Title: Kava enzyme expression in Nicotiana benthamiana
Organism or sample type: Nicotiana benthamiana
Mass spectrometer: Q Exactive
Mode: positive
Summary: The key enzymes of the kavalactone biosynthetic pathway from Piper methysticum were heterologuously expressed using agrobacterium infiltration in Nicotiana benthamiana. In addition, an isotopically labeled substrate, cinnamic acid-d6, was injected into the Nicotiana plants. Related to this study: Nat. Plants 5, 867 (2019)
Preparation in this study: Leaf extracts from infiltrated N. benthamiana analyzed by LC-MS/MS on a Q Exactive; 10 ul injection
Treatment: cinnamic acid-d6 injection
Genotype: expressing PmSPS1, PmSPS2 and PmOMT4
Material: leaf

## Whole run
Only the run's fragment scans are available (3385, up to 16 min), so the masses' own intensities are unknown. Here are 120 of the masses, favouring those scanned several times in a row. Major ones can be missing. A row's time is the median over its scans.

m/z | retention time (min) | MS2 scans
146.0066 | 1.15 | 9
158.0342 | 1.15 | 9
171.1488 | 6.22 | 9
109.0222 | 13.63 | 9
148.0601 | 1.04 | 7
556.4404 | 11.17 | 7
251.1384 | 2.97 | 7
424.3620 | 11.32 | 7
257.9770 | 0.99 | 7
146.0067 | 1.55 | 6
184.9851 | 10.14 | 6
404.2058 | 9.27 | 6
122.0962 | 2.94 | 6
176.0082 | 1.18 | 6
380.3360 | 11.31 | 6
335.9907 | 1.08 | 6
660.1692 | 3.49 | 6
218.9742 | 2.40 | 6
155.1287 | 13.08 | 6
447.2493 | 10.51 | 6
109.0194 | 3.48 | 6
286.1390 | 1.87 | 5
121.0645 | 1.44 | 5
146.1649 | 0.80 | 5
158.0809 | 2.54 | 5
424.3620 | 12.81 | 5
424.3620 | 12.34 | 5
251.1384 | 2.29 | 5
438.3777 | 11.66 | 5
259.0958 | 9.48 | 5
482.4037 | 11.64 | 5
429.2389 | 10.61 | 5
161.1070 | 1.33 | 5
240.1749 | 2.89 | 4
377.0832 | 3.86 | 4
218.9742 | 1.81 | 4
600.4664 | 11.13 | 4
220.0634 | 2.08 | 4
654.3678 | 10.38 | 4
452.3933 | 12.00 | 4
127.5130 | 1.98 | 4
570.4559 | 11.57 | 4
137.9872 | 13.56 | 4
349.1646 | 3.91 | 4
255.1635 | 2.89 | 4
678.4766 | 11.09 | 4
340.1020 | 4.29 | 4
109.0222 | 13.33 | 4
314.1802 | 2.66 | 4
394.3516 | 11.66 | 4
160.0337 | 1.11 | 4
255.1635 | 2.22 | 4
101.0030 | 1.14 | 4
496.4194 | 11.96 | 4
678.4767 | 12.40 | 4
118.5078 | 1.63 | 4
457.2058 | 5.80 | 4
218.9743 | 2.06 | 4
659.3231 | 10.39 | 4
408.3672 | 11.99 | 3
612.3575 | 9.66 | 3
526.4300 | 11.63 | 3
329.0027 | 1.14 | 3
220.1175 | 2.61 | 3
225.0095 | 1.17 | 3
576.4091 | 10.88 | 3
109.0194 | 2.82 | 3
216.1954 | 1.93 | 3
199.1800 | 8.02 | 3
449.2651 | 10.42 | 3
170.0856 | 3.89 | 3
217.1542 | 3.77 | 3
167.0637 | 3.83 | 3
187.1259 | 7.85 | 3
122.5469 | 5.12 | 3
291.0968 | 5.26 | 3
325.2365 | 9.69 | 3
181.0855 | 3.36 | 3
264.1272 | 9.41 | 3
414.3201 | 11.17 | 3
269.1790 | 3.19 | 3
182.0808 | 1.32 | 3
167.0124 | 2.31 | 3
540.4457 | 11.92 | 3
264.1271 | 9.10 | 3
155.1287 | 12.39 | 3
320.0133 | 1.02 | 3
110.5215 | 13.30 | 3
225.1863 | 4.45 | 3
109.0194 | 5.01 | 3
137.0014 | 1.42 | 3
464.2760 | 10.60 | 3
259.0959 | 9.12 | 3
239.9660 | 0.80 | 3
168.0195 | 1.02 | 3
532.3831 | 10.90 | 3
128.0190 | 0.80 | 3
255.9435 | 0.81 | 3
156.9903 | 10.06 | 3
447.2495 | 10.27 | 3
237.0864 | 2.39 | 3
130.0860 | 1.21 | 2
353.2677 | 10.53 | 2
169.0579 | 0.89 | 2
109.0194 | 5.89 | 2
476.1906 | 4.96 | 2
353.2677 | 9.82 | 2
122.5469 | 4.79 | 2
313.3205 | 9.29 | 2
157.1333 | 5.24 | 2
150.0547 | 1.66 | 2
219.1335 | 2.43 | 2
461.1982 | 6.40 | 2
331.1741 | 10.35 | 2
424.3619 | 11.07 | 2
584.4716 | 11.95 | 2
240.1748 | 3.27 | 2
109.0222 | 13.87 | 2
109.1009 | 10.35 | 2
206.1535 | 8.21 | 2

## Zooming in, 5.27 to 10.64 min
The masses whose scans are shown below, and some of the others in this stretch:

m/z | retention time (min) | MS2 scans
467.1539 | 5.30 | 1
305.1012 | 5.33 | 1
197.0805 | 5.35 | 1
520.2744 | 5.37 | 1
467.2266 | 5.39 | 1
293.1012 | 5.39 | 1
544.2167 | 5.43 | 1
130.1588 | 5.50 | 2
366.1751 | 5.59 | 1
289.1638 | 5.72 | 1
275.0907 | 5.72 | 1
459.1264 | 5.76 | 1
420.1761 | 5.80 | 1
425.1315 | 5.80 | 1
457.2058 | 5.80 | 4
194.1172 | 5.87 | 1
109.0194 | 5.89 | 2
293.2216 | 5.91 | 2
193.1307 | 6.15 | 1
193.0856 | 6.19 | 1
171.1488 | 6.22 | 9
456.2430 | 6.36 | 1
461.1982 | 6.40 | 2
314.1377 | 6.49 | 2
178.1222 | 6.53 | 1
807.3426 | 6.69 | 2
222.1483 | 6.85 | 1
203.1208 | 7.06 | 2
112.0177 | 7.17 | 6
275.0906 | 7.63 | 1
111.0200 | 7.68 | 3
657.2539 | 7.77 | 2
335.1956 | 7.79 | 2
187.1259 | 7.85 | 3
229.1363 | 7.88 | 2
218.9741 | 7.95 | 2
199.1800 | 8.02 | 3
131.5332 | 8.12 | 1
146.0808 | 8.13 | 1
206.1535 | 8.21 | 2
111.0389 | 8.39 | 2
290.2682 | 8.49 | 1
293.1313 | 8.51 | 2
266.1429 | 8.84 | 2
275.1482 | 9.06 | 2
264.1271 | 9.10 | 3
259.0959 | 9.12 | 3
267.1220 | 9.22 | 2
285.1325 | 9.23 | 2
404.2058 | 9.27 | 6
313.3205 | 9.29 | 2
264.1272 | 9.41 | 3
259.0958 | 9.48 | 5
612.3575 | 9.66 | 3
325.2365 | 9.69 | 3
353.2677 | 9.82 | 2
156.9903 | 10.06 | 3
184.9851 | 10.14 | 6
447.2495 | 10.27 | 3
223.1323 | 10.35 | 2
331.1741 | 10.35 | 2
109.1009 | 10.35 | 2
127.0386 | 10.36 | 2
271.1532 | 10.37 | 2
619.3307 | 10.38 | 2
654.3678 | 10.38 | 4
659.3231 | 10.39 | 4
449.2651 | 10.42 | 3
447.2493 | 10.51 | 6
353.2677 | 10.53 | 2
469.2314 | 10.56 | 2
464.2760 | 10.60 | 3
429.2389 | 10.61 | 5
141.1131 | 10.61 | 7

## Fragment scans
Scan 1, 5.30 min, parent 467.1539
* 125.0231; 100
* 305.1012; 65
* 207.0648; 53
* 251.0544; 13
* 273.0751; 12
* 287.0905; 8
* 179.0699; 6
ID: The ion is C22H27O11+. Confidence 1.00.

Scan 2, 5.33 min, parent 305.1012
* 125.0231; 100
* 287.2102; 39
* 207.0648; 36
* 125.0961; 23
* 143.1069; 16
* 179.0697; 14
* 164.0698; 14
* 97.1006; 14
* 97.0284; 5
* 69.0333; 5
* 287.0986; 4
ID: Best ion formula, uncertain: C16H17O6+. Confidence 0.59.

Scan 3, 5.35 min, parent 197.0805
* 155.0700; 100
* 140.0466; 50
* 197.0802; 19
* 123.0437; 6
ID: The ion is C10H13O4+. Confidence 1.00.

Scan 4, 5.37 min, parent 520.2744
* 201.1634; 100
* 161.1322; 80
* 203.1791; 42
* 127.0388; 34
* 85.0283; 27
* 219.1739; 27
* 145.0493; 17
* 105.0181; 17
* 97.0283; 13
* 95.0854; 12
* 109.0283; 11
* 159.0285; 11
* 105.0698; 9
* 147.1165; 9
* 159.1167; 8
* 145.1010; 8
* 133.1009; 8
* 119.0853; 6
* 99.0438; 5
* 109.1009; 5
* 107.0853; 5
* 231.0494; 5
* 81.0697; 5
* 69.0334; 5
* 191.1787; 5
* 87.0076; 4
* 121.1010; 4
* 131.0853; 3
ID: Ion C24H42NO11+, likely [M+NH4]+ of C24H38O11; structure open. Confidence 0.98.

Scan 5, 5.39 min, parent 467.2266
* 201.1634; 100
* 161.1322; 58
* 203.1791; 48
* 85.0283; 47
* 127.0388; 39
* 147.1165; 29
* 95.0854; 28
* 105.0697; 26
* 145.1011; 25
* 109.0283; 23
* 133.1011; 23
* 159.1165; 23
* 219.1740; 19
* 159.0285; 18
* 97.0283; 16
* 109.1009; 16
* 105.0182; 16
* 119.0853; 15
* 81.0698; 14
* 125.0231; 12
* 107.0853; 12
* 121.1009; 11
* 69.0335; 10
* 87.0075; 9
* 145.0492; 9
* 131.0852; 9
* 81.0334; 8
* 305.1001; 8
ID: Comes out with scan 4, and together they fit one molecule, C24H38O11, as [M+NH4]+ there and [M+H-2H2O]+ here. That would make the ion C24H35O9+.

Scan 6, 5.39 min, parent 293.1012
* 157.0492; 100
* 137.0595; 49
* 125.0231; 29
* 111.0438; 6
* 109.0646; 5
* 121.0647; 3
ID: Ion C15H17O6+, likely [M+H]+ of C15H16O6; structure open. Confidence 0.99.
Candidates for C15H16O6 [M+H]+, with the chance of each:
COc1ccc(C(O)C(O)c2cc(OC)cc(=O)o2)cc1 (in silico): 0.18
not listed: 0.82

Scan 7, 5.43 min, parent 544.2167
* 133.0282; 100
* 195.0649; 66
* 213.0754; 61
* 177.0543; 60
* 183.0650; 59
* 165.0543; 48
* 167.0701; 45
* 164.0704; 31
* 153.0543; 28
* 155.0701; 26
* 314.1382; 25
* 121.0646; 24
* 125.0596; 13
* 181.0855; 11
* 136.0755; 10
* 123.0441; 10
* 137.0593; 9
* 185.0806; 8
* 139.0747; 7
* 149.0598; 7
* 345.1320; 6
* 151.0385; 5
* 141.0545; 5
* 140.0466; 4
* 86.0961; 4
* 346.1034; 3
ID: Best ion formula, uncertain: C28H34NO10+. Confidence 0.74.

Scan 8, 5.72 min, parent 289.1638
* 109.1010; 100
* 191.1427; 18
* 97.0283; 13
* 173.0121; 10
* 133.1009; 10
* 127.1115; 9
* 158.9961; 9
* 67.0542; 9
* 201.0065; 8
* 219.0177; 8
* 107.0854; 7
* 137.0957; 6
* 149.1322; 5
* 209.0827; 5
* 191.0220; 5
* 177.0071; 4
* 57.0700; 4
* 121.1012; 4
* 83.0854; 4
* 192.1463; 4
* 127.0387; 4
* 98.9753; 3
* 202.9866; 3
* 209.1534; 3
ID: Losses from the precursor: C6H12O6 to 109.1010. Ion C14H25O6+, likely [M+H]+ of C14H24O6; structure open. Confidence 0.80.

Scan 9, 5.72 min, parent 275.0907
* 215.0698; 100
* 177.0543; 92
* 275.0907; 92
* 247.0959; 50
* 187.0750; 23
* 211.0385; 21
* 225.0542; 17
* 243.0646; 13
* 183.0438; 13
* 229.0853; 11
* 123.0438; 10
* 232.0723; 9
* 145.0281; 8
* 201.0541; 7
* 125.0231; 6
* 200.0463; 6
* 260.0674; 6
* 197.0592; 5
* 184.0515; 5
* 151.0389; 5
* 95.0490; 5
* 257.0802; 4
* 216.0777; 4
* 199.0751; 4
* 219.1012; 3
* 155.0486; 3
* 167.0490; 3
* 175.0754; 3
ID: Losses from the precursor: CO to 247.0959, CH4O to 243.0646, CH2O2 to 229.0853, C2H4O2 to 215.0698. [M+H]+ of C15H14O5; a weak lead is 11-Hydroxyyangonin, COc1cc(C=Cc2ccc(OC)c(O)c2)oc(=O)c1 or something close to it. Confidence 0.52. Likely class: Kavalactones.
Candidates for C15H14O5 [M+H]+, with the chance of each:
11-Hydroxyyangonin, COc1cc(C=Cc2ccc(OC)c(O)c2)oc(=O)c1: 0.06
11-Methoxynoryangonin, COc1cc(C=Cc2ccc(O)c(OC)c2)oc(=O)c1: 0.06
not listed: 0.88

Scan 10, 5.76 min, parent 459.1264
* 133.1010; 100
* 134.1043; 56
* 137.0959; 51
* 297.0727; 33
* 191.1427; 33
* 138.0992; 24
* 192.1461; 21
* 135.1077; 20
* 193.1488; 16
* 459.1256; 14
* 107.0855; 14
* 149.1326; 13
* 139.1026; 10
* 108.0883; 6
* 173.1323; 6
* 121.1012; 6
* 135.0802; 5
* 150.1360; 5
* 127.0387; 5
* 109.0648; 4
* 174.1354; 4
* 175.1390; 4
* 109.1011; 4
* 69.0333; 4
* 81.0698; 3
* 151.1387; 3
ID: Small ions: 173.1323 C13H17+, 149.1326 C11H17+, 137.0959 C9H13O+, 133.1010 C10H13+, 107.0855 C8H11+. Candidate ion formulas, none certain: C23H28BrN2O3+, score 0.20.

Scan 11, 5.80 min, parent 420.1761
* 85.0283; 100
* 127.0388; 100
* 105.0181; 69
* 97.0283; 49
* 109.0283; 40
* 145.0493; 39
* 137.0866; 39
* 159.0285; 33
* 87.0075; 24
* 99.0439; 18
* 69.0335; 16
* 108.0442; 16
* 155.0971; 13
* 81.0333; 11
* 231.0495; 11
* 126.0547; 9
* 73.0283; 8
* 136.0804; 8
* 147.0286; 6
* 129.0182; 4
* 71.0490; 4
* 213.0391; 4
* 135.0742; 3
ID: Small ions: 127.0388 C6H7O3+, 109.0283 C6H5O2+, 105.0181 C3H5O4+, 97.0283 C5H5O2+, 85.0283 C4H5O2+. Candidate ion formulas, none certain: C20H26N3O7+, score 0.12.

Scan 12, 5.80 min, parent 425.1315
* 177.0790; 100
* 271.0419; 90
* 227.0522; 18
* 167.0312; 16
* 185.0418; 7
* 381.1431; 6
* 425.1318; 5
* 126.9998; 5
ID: Candidate ion formulas, none certain: C20H20F3N2O5+, score 0.10.

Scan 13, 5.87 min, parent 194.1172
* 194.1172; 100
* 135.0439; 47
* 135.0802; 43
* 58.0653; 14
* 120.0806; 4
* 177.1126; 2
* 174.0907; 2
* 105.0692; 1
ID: Losses from the precursor: C3H9N to 135.0439. [M]+ of C11H16NO2; best candidate, uncertain: (4-carboxyphenyl)methyl-trimethylazanium, C[N+](C)(C)Cc1ccc(C(=O)O)cc1. Confidence 0.52.
Candidates for C11H16NO2 [M]+, with the chance of each:
(4-carboxyphenyl)methyl-trimethylazanium, C[N+](C)(C)Cc1ccc(C(=O)O)cc1: 0.52
(3-carboxyphenyl)methyl-trimethylazanium, C[N+](C)(C)Cc1cccc(C(=O)O)c1: 0.06
not listed: 0.42

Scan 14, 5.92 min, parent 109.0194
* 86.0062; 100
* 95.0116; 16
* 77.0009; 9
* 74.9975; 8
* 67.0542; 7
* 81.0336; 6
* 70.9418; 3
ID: No annotation.

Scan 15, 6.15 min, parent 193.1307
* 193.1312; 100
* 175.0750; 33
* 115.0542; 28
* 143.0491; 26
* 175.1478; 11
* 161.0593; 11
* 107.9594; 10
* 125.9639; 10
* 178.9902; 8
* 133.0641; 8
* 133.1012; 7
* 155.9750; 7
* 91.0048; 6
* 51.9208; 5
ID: The ion is C9H18N2NaO+. This ion alone may not settle the call.

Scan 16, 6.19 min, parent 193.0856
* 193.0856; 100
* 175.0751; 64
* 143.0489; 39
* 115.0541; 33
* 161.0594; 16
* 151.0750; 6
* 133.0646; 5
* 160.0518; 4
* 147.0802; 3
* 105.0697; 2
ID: Losses from the precursor: H2O to 175.0751, CH4O to 161.0594. Likely Dehydrozingerone, COc1cc(C=CC(C)=O)ccc1O (C11H12O3, [M+H]+). Confidence 0.79. Likely class: Cinnamic acids and derivatives.
Candidates for C11H12O3 [M+H]+, with the chance of each:
Dehydrozingerone, COc1cc(C=CC(C)=O)ccc1O: 0.79
4-(3-hydroxy-4-methoxyphenyl)but-3-en-2-one, COc1ccc(C=CC(C)=O)cc1O: 0.03
not listed: 0.18

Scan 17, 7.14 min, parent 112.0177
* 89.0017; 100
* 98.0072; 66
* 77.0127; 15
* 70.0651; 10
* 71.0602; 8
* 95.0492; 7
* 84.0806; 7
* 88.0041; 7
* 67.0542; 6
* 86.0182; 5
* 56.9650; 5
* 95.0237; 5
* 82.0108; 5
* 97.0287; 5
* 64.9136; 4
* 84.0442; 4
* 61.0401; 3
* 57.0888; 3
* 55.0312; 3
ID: No annotation.

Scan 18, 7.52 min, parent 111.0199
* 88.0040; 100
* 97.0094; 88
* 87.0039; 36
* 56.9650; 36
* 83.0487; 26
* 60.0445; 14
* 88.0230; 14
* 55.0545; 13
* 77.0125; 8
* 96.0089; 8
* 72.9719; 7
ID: Unknown.

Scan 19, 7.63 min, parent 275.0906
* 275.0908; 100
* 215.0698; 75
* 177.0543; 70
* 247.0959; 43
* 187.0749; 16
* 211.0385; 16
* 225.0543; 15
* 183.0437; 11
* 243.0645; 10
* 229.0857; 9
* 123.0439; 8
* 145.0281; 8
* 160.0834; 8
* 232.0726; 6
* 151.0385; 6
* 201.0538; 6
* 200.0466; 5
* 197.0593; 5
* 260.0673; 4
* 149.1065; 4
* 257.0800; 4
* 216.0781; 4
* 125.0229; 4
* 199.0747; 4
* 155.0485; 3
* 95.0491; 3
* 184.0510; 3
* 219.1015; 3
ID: Losses from the precursor: CO to 247.0959, CH4O to 243.0645, CH2O2 to 229.0857, C2H4O2 to 215.0698. [M+H]+ of C15H14O5; a weak lead is 11-Hydroxyyangonin, COc1cc(C=Cc2ccc(OC)c(O)c2)oc(=O)c1 or something close to it. Confidence 0.52.
Candidates for C15H14O5 [M+H]+, with the chance of each:
11-Hydroxyyangonin, COc1cc(C=Cc2ccc(OC)c(O)c2)oc(=O)c1: 0.06
11-Methoxynoryangonin, COc1cc(C=Cc2ccc(O)c(OC)c2)oc(=O)c1: 0.06
not listed: 0.88

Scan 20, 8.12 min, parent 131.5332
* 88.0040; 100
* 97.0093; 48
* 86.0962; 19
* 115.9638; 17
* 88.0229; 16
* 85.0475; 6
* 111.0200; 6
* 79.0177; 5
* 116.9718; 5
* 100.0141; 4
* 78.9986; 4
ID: Unassigned.

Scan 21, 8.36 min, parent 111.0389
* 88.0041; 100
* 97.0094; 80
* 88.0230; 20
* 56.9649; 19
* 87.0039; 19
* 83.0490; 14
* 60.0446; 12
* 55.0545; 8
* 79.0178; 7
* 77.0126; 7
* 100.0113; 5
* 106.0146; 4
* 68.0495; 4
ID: Small ions: 60.0446 C2H6NO+.

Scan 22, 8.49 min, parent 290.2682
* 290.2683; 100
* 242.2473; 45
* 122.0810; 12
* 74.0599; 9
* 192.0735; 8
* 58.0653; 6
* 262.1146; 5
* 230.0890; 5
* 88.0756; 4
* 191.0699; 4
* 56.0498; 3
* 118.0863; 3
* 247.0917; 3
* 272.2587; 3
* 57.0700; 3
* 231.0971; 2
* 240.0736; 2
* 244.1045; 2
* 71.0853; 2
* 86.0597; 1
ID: Ion C16H36NO3+, likely [M+H]+ of C16H35NO3; structure open. Confidence 0.86. Likely class: Organonitrogen compounds.
Candidates for C16H35NO3 [M+H]+, with the chance of each:
N,N-bis(2-hydroxyethyl)dodecan-1-amine oxide, CCCCCCCCCCCC[N+]([O-])(CCO)CCO: 0.49
not listed: 0.51

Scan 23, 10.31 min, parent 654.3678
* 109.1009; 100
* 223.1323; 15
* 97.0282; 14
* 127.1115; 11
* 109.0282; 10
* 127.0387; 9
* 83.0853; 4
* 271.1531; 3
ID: [M+NH4]+ of C30H52O14; a weak lead is CCC(C)CCCC(=O)OC1C(OC2(CO)OC(COC(C)=O)C(O)C2O)OC(CO)C(O)C1OC(=O)CCCC(C)CC or something close to it. Confidence 0.52.
Candidates for C30H52O14 [M+NH4]+, with the chance of each:
CCC(C)CCCC(=O)OC1C(OC2(CO)OC(COC(C)=O)C(O)C2O)OC(CO)C(O)C1OC(=O)CCCC(C)CC: 0.13
not listed: 0.87

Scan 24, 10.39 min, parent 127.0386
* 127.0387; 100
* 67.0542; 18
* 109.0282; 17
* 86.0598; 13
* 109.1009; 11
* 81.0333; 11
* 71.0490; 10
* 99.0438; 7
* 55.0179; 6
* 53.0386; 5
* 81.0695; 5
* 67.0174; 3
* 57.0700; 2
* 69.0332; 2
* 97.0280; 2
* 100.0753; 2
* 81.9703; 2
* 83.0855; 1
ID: The ion is C6H7O3+. Confidence 1.00.

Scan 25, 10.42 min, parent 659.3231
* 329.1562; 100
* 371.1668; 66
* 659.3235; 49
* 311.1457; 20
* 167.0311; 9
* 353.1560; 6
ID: Comes out with scan 23, and together they fit one molecule, C30H52O14, as [M+NH4]+ there and [M+Na]+ here. The ion is then C30H52NaO14+.

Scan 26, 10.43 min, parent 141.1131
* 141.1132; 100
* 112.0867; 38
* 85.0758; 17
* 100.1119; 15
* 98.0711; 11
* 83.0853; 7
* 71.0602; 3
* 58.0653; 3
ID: Methenamine, C6H12N4, [M+H]+, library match (level 2). SMILES C1N2CN3CN1CN(C2)C3

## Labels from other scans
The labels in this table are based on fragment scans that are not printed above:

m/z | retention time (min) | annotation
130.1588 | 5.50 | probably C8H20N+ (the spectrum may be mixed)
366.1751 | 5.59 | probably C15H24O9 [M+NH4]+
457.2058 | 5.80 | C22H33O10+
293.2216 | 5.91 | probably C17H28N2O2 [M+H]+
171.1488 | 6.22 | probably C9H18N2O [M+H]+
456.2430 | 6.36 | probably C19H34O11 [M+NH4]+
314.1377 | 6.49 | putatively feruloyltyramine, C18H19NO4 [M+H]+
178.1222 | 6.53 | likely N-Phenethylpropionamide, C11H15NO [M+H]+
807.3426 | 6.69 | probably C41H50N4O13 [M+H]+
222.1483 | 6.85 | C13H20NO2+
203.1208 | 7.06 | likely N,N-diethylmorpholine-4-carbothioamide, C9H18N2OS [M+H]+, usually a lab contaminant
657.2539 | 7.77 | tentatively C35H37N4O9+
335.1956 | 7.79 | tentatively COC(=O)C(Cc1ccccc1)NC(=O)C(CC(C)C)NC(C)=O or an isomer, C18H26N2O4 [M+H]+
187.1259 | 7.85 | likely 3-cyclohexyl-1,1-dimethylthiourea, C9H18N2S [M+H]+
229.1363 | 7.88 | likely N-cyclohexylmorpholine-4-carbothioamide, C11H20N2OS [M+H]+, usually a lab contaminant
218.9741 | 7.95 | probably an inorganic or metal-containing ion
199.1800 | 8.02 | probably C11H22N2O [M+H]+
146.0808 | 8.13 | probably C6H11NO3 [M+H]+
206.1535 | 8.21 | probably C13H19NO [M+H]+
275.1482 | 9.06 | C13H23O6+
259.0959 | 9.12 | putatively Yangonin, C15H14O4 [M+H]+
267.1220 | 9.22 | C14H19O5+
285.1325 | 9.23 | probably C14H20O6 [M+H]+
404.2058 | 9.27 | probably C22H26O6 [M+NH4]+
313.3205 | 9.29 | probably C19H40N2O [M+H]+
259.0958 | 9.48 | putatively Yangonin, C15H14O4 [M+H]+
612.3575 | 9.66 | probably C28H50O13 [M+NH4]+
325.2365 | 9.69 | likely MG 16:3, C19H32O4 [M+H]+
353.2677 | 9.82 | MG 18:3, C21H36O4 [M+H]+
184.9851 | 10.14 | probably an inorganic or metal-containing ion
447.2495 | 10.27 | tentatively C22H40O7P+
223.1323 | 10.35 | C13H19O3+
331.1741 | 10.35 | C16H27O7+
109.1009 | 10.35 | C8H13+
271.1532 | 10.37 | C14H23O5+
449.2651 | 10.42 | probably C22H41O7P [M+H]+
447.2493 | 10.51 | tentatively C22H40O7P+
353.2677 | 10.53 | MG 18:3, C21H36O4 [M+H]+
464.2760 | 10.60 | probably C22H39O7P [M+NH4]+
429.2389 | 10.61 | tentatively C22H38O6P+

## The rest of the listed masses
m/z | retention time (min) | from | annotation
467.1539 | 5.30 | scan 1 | C22H27O11+
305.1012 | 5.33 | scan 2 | tentatively C16H17O6+
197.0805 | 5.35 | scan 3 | C10H13O4+
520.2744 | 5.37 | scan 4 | probably C24H38O11 [M+NH4]+
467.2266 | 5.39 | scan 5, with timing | probably [M+H-2H2O]+ of the molecule that gives 520.2744 (C24H38O11)
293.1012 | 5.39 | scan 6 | probably C15H16O6 [M+H]+
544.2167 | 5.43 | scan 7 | tentatively C28H34NO10+
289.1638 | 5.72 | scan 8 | probably C14H24O6 [M+H]+
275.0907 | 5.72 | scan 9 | tentatively 11-Hydroxyyangonin or an isomer, C15H14O5 [M+H]+
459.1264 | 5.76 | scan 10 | unknown
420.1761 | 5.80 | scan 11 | unknown
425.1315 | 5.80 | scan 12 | unknown
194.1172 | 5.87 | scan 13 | tentatively (4-carboxyphenyl)methyl-trimethylazanium, C11H16NO2 [M]+, usually a lab contaminant
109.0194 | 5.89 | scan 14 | unknown
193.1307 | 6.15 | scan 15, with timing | probably [M+Na]+ of the molecule that gives 171.1488 (C9H18N2O)
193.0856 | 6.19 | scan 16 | likely Dehydrozingerone, C11H12O3 [M+H]+
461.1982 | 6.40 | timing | probably [M+Na]+ of the molecule that gives 456.2430 (C19H34O11)
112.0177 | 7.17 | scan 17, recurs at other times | unknown (perhaps background, or a peak's tail)
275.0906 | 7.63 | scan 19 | tentatively 11-Hydroxyyangonin or an isomer, C15H14O5 [M+H]+
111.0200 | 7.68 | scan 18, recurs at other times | unknown (perhaps background, or a peak's tail)
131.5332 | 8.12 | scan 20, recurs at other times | unknown (perhaps background, or a peak's tail)
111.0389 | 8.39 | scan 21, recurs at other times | unknown (perhaps background, or a peak's tail)
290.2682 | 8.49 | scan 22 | probably C16H35NO3 [M+H]+
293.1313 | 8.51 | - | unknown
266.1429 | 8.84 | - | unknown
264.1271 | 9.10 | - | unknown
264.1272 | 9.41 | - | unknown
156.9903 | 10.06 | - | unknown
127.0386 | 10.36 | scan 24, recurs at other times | C6H7O3+ (perhaps background, or a peak's tail)
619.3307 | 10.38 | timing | probably [M+H-H2O]+ of the molecule that gives 654.3678 (C30H52O14)
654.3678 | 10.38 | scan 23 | tentatively CCC(C)CCCC(=O)OC1C(OC2(CO)OC(COC(C)=O)C(O)C2O)OC(CO)C(O)C1OC(=O)CCCC(C)CC or an isomer, C30H52O14 [M+NH4]+
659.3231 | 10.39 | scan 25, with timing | probably [M+Na]+ of the molecule that gives 654.3678 (C30H52O14)
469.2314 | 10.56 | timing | probably [M+Na]+ of the molecule that gives 464.2760 (C22H39O7P)
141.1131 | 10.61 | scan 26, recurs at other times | putatively Methenamine, C6H12N4 [M+H]+, usually a lab contaminant (perhaps background, or a peak's tail)

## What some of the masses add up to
- At 5.37 min, 2 masses probably come from one molecule, C24H38O11: 520.2744 [M+NH4]+ and 467.2266 [M+H-2H2O]+.
- At 6.22 min, 2 masses probably come from one molecule, C9H18N2O: 171.1488 [M+H]+ and 193.1307 [M+Na]+.
- At 6.36 min, 2 masses probably come from one molecule, C19H34O11: 456.2430 [M+NH4]+ and 461.1982 [M+Na]+.
- At 10.38 min, 3 masses probably come from one molecule, tentatively CCC(C)CCCC(=O)OC1C(OC2(CO)OC(COC(C)=O)C(O)C2O)OC(CO)C(O)C1OC(=O)CCCC(C)CC or an isomer (C30H52O14): 654.3678 [M+NH4]+, 659.3231 [M+Na]+ and 619.3307 [M+H-H2O]+.
- At 10.60 min, 2 masses probably come from one molecule, C22H39O7P: 464.2760 [M+NH4]+ and 469.2314 [M+Na]+.